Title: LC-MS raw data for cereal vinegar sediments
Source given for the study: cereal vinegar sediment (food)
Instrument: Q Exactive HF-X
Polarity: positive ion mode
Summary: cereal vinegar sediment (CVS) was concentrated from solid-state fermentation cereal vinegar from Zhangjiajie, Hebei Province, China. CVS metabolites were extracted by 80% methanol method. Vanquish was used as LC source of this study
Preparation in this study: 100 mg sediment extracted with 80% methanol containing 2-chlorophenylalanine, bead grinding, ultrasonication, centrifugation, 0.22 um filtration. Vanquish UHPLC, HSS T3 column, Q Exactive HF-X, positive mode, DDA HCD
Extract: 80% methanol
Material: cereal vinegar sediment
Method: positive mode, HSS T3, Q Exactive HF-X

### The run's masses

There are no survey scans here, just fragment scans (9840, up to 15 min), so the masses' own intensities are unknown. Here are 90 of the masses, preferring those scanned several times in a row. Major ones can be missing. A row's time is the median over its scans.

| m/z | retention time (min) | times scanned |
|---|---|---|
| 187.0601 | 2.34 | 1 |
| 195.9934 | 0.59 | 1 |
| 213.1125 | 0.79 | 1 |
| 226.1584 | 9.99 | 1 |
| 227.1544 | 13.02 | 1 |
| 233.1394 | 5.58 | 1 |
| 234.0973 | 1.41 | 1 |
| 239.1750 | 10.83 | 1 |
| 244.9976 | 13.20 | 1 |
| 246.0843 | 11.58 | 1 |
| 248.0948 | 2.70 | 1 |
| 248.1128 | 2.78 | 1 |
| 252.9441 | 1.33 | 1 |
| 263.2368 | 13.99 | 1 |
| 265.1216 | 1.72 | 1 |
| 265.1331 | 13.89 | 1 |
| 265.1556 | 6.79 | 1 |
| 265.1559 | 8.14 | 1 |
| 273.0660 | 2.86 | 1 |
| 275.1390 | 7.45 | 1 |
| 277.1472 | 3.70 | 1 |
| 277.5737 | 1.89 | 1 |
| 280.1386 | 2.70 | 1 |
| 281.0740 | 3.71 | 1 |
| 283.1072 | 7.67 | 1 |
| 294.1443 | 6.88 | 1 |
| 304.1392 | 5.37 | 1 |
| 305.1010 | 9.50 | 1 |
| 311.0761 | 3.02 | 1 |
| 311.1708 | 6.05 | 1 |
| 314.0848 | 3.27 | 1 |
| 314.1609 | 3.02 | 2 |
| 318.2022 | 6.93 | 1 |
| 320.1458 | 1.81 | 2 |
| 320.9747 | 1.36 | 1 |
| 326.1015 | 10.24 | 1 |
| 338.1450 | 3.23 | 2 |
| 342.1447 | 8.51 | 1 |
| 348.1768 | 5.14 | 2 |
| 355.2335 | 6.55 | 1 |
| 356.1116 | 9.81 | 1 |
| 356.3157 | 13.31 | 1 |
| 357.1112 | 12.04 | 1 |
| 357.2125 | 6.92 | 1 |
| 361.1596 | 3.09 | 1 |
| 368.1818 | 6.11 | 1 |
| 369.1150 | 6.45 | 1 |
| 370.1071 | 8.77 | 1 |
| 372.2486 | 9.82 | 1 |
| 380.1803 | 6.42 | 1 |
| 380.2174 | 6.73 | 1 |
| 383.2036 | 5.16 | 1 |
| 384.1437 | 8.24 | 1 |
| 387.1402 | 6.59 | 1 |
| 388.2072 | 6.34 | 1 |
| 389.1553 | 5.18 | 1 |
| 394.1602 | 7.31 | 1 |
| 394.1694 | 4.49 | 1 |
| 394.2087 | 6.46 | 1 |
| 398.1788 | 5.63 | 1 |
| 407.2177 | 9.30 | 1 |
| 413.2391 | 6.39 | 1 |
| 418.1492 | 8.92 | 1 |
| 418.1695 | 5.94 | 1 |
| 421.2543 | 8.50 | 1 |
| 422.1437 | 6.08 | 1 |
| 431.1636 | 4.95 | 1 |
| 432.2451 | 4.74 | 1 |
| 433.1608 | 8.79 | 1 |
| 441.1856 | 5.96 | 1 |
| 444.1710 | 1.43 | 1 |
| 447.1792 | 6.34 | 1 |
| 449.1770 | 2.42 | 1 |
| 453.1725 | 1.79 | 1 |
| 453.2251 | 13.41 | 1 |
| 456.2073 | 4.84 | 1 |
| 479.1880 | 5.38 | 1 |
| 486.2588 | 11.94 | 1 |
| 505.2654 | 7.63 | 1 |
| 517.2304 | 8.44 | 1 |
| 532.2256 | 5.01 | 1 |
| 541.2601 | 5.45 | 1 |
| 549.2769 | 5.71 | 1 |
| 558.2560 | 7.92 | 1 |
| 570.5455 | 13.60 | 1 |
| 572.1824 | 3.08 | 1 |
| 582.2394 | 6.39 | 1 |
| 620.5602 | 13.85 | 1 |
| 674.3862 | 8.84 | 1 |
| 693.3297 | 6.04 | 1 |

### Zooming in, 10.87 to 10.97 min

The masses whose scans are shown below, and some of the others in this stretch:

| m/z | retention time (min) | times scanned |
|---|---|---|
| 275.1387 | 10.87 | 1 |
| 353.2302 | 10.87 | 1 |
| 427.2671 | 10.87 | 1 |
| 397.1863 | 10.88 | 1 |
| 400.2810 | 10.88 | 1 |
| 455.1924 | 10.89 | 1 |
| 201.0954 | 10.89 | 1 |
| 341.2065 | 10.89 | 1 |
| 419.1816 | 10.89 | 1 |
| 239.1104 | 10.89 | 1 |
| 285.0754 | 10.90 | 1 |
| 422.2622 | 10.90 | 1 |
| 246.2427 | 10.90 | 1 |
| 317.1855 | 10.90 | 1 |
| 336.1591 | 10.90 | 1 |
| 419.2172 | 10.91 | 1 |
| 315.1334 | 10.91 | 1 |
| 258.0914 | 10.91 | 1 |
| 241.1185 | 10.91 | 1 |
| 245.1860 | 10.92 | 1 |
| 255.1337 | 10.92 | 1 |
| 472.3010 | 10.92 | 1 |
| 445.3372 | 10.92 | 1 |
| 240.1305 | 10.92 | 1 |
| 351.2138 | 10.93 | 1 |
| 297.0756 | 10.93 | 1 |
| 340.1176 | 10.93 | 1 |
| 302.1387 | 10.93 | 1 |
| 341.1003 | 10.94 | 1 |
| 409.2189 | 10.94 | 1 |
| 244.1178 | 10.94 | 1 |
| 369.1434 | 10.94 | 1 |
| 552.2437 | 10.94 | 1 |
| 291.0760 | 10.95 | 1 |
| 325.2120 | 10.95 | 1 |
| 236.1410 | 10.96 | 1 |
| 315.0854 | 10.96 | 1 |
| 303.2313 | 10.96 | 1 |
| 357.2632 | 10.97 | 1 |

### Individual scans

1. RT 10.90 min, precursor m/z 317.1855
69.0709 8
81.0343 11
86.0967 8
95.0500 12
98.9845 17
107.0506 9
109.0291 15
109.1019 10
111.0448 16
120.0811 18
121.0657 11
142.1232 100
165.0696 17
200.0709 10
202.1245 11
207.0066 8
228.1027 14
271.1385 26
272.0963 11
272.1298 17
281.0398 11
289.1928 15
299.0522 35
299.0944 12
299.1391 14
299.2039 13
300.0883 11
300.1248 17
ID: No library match. Formula: undetermined. Losses from the precursor: CO to 289.1928, C2H7N to 272.1298. Low-mass fragments fit 142.1232 C8H16NO+, 121.0657 C8H9O+, 120.0811 C8H10N+, 111.0448 C6H7O2+, 109.1019 C8H13+, 109.0291 C6H5O2+, 95.0500 C6H7O+, 86.0967 C5H12N+, 81.0343 C5H5O+.

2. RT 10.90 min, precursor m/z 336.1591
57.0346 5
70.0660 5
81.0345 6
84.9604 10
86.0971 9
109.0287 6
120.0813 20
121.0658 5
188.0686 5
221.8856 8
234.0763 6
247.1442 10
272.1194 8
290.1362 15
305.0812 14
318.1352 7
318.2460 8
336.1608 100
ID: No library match. Formula: undetermined. Low-mass fragments fit 121.0658 C8H9O+, 120.0813 C8H10N+, 109.0287 C6H5O2+, 86.0971 C5H12N+, 70.0660 C4H8N+.

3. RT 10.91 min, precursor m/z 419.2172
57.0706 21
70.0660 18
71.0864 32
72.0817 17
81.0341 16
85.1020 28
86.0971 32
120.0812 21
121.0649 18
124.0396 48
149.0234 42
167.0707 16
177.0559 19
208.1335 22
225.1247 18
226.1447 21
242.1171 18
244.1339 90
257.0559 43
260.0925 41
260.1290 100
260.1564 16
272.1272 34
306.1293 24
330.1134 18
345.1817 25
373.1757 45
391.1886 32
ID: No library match. Tentative formulas, best first: C22H31N2O6+ 0.31. Losses from the precursor: C2H4 to 391.1886. Low-mass fragments fit 124.0396 C6H6NO2+, 121.0649 C8H9O+, 120.0812 C8H10N+, 86.0971 C5H12N+, 85.1020 C6H13+, 81.0341 C5H5O+, 71.0864 C5H11+, 70.0660 C4H8N+, 57.0706 C4H9+.

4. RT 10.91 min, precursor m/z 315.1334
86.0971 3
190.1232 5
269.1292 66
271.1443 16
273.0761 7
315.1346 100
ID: Tentatively COc1ccc2nc(C3CC3)cc(C(=O)NC(C)C(=O)O)c2c1 (C17H18N2O4, [M+H]+). Confidence 0.64.
Structure candidates for C17H18N2O4 [M+H]+, most likely first:
- COc1ccc2nc(C3CC3)cc(C(=O)NC(C)C(=O)O)c2c1 (0.64)
- none of these (0.36)
Peaks:
- 86.0971 = C5H12N+
- 190.1232 = C12H16NO+
- 269.1292 = C16H17N2O2+ (loss of CH2O2)
- 315.1346 = C17H19N2O4+ (precursor)

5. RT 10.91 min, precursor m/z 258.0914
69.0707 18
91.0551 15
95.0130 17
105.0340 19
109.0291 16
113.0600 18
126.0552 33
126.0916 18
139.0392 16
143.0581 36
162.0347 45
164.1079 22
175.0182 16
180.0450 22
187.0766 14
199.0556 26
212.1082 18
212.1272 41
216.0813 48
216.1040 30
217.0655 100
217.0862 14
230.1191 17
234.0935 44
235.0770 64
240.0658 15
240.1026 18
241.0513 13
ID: Likely metal adduct ion. Confidence 0.51.

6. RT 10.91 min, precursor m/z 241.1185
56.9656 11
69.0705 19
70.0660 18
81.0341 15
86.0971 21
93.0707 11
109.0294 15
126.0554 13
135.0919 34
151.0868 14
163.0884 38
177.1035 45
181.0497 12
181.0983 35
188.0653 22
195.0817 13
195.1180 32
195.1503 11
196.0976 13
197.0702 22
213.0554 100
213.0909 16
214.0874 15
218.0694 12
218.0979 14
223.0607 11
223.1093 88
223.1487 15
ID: Best ion formula, uncertain: C11H17N2O4+. Possibly formed in the source. Confidence 0.86.
Peaks:
- 69.0705 = C5H9+
- 70.0660 = C4H8N+
- 81.0341 = C5H5O+
- 86.0971 = C5H12N+
- 93.0707 = C7H9+
- 109.0294 = C6H5O2+
- 126.0554 = C6H8NO2+
- 135.0919 = C8H11N2+
- 151.0868 = C8H11N2O+ (loss of C3H6O3)
- 177.1035 = C10H13N2O+ (loss of CH2O2 + H2O)
- 181.0497 = C9H9O4+ (loss of C2H8N2)
- 181.0983 = C9H13N2O2+ (loss of C2H4O2)
- 196.0976 = C10H14NO3+ (loss of CH3NO)
- 223.1093 = C11H15N2O3+ (loss of H2O)

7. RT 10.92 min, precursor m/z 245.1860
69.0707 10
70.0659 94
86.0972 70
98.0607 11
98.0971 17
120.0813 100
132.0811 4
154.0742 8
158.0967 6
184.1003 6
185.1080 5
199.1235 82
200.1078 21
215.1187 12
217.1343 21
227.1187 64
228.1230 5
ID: Ion C12H25N2O3+, likely [M+H]+ of C12H24N2O3; structure open. Confidence 0.74. Likely class: Carboxylic acids and derivatives.
Peaks:
- 69.0707 = C5H9+
- 70.0659 = C4H8N+
- 86.0972 = C5H12N+
- 98.0607 = C5H8NO+
- 98.0971 = C6H12N+
- 120.0813 = C8H10N+
- 132.0811 = C9H10N+

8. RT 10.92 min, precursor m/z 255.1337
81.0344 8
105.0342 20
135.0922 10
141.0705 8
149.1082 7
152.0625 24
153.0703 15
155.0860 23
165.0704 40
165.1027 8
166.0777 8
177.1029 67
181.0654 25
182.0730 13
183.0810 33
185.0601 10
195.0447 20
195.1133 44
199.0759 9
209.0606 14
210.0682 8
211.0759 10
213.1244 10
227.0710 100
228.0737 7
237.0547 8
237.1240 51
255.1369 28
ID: Ion C12H19N2O4+, likely [M+H]+ of C12H18N2O4; structure open. Much of the strong signal is not assigned to this ion.

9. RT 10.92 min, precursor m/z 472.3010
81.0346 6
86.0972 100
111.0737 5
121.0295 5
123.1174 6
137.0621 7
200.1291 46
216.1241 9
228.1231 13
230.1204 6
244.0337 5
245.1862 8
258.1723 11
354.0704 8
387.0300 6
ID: Ion C23H42N3O7+, likely [M+H]+ of C23H41N3O7; structure open. Confidence 0.93.
Peaks:
- 81.0346 = C5H5O+
- 86.0972 = C5H12N+
- 121.0295 = C7H5O2+
- 123.1174 = C9H15+
- 200.1291 = C10H18NO3+
- 216.1241 = C10H18NO4+
- 228.1231 = C11H18NO4+
- 245.1862 = C12H25N2O3+

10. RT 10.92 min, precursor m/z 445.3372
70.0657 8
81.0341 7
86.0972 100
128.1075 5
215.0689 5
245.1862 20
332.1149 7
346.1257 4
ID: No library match. Formula: undetermined. Low-mass fragments fit 86.0972 C5H12N+, 81.0341 C5H5O+, 70.0657 C4H8N+.

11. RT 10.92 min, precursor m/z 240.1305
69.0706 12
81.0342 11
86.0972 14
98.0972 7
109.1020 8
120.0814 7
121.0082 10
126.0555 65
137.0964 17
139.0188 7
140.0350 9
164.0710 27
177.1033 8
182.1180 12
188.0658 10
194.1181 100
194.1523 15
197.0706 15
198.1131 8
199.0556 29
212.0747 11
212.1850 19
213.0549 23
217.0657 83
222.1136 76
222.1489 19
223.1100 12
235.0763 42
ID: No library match. Formula: undetermined.

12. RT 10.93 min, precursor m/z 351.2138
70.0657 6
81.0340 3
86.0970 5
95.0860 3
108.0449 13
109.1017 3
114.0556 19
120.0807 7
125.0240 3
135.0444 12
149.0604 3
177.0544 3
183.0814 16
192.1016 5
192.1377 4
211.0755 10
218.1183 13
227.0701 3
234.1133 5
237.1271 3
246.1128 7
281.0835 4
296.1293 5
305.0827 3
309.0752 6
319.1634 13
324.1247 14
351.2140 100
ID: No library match. Formula: undetermined. Low-mass fragments fit 125.0240 C6H5O3+, 114.0556 C5H8NO2+, 109.1017 C8H13+, 108.0449 C6H6NO+, 95.0860 C7H11+, 86.0970 C5H12N+, 81.0340 C5H5O+, 70.0657 C4H8N+.

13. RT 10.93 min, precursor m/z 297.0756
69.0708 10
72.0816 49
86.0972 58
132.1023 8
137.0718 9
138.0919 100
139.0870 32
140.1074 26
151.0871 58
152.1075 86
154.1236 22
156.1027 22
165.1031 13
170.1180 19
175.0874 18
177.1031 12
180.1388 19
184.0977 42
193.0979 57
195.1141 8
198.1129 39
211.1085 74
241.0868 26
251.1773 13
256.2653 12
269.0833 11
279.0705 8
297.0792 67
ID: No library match. Formula: undetermined. Low-mass fragments fit 165.1031 C9H13N2O+, 156.1027 C8H14NO2+, 152.1075 C9H14NO+, 151.0871 C8H11N2O+, 140.1074 C8H14NO+, 139.0870 C7H11N2O+, 138.0919 C8H12NO+, 137.0718 C7H9N2O+, 132.1023 C6H14NO2+, 86.0972 C5H12N+, 72.0816 C4H10N+.

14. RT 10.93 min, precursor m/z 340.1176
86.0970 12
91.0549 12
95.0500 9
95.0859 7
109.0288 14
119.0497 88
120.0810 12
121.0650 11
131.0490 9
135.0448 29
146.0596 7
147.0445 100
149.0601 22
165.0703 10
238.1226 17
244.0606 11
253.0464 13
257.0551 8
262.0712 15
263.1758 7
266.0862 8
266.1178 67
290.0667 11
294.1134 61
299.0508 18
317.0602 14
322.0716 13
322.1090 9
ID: Ion C19H18NO5+, likely [M+H]+ of C19H17NO5; structure open. Confidence 0.84.
Peaks:
- 91.0549 = C7H7+
- 95.0500 = C6H7O+
- 95.0859 = C7H11+
- 109.0288 = C6H5O2+
- 119.0497 = C8H7O+
- 120.0810 = C8H10N+
- 121.0650 = C8H9O+
- 131.0490 = C9H7O+
- 135.0448 = C8H7O2+
- 147.0445 = C9H7O2+
- 149.0601 = C9H9O2+
- 165.0703 = C13H9+
- 244.0606 = C13H10NO4+ (loss of C6H8O)
- 262.0712 = C13H12NO5+ (loss of C6H6)
- 294.1134 = C18H16NO3+ (loss of CH2O2)
- 322.1090 = C19H16NO4+ (loss of H2O)

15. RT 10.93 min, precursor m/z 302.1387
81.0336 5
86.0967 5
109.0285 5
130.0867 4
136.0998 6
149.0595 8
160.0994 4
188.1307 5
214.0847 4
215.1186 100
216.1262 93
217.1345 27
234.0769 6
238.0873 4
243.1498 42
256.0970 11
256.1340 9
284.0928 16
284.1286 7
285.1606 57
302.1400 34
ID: Best ion formula, uncertain: C17H20NO4+. Much of the strong signal is not assigned to this ion.

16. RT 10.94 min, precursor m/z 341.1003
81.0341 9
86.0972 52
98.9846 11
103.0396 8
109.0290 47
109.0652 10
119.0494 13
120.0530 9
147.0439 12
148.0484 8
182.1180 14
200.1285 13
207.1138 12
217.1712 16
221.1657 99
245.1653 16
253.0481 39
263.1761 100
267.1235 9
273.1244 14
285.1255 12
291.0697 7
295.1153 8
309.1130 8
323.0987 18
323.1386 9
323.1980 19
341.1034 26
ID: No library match. Formula: undetermined. Low-mass fragments fit 109.0652 C7H9O+, 109.0290 C6H5O2+, 103.0396 C4H7O3+, 86.0972 C5H12N+, 81.0341 C5H5O+.

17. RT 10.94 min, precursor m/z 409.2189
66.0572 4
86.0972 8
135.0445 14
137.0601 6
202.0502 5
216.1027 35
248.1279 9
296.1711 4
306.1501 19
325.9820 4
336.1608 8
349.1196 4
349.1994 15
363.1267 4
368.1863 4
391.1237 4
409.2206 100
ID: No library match. Formula: undetermined. Losses from the precursor: C2H4O2 to 349.1994. Low-mass fragments fit 86.0972 C5H12N+.

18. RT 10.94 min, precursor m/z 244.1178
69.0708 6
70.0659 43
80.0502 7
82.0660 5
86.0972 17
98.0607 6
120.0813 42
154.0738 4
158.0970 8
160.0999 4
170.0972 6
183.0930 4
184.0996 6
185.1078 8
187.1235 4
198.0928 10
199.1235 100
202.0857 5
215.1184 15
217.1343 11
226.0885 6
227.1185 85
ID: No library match. Formula: undetermined. Low-mass fragments fit 170.0972 C12H12N+, 158.0970 C11H12N+, 120.0813 C8H10N+, 98.0607 C5H8NO+, 86.0972 C5H12N+, 80.0502 C5H6N+, 70.0659 C4H8N+.

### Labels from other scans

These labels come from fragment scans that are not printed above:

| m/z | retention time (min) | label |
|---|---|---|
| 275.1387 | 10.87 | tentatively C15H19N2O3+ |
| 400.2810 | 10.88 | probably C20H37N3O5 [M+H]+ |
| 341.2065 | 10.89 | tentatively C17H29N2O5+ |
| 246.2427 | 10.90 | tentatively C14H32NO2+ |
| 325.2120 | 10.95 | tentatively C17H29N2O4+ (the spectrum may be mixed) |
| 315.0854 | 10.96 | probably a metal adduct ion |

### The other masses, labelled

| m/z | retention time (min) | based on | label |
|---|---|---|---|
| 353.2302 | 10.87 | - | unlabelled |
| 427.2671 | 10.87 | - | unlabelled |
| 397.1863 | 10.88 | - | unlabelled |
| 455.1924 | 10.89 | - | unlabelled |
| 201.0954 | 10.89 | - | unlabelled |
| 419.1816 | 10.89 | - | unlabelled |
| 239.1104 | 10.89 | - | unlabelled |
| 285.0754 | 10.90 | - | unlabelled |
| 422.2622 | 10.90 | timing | probably [M+Na]+ of the molecule that gives 400.2810 (C20H37N3O5) |
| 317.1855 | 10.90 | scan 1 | unlabelled |
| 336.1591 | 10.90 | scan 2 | unlabelled |
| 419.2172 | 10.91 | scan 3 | unlabelled |
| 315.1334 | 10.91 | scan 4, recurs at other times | tentatively COc1ccc2nc(C3CC3)cc(C(=O)NC(C)C(=O)O)c2c1, C17H18N2O4 [M+H]+ (perhaps background, or a peak's tail) |
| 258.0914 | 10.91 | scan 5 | probably a metal adduct ion |
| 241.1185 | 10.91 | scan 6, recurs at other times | tentatively C11H17N2O4+ (perhaps background, or a peak's tail) |
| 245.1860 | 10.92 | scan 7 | probably C12H24N2O3 [M+H]+ |
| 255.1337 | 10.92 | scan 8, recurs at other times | probably C12H18N2O4 [M+H]+ (the spectrum may be mixed) (perhaps background, or a peak's tail) |
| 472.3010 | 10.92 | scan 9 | probably C23H41N3O7 [M+H]+ |
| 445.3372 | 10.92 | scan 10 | unlabelled |
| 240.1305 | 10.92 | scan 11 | unlabelled |
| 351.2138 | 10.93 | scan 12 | unlabelled |
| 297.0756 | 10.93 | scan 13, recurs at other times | unlabelled (perhaps background, or a peak's tail) |
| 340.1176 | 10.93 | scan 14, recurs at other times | probably C19H17NO5 [M+H]+ (perhaps background, or a peak's tail) |
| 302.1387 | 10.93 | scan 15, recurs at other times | tentatively C17H20NO4+ (the spectrum may be mixed) (perhaps background, or a peak's tail) |
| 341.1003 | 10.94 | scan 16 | unlabelled |
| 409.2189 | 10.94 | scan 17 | unlabelled |
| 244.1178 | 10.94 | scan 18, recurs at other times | unlabelled (perhaps background, or a peak's tail) |
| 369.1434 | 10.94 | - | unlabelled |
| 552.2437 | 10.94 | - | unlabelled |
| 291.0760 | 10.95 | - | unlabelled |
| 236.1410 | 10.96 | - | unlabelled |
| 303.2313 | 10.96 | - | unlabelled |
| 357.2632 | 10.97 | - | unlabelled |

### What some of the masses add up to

- At 10.88 min, 2 masses probably come from one molecule, C20H37N3O5: 400.2810 [M+H]+ and 422.2622 [M+Na]+.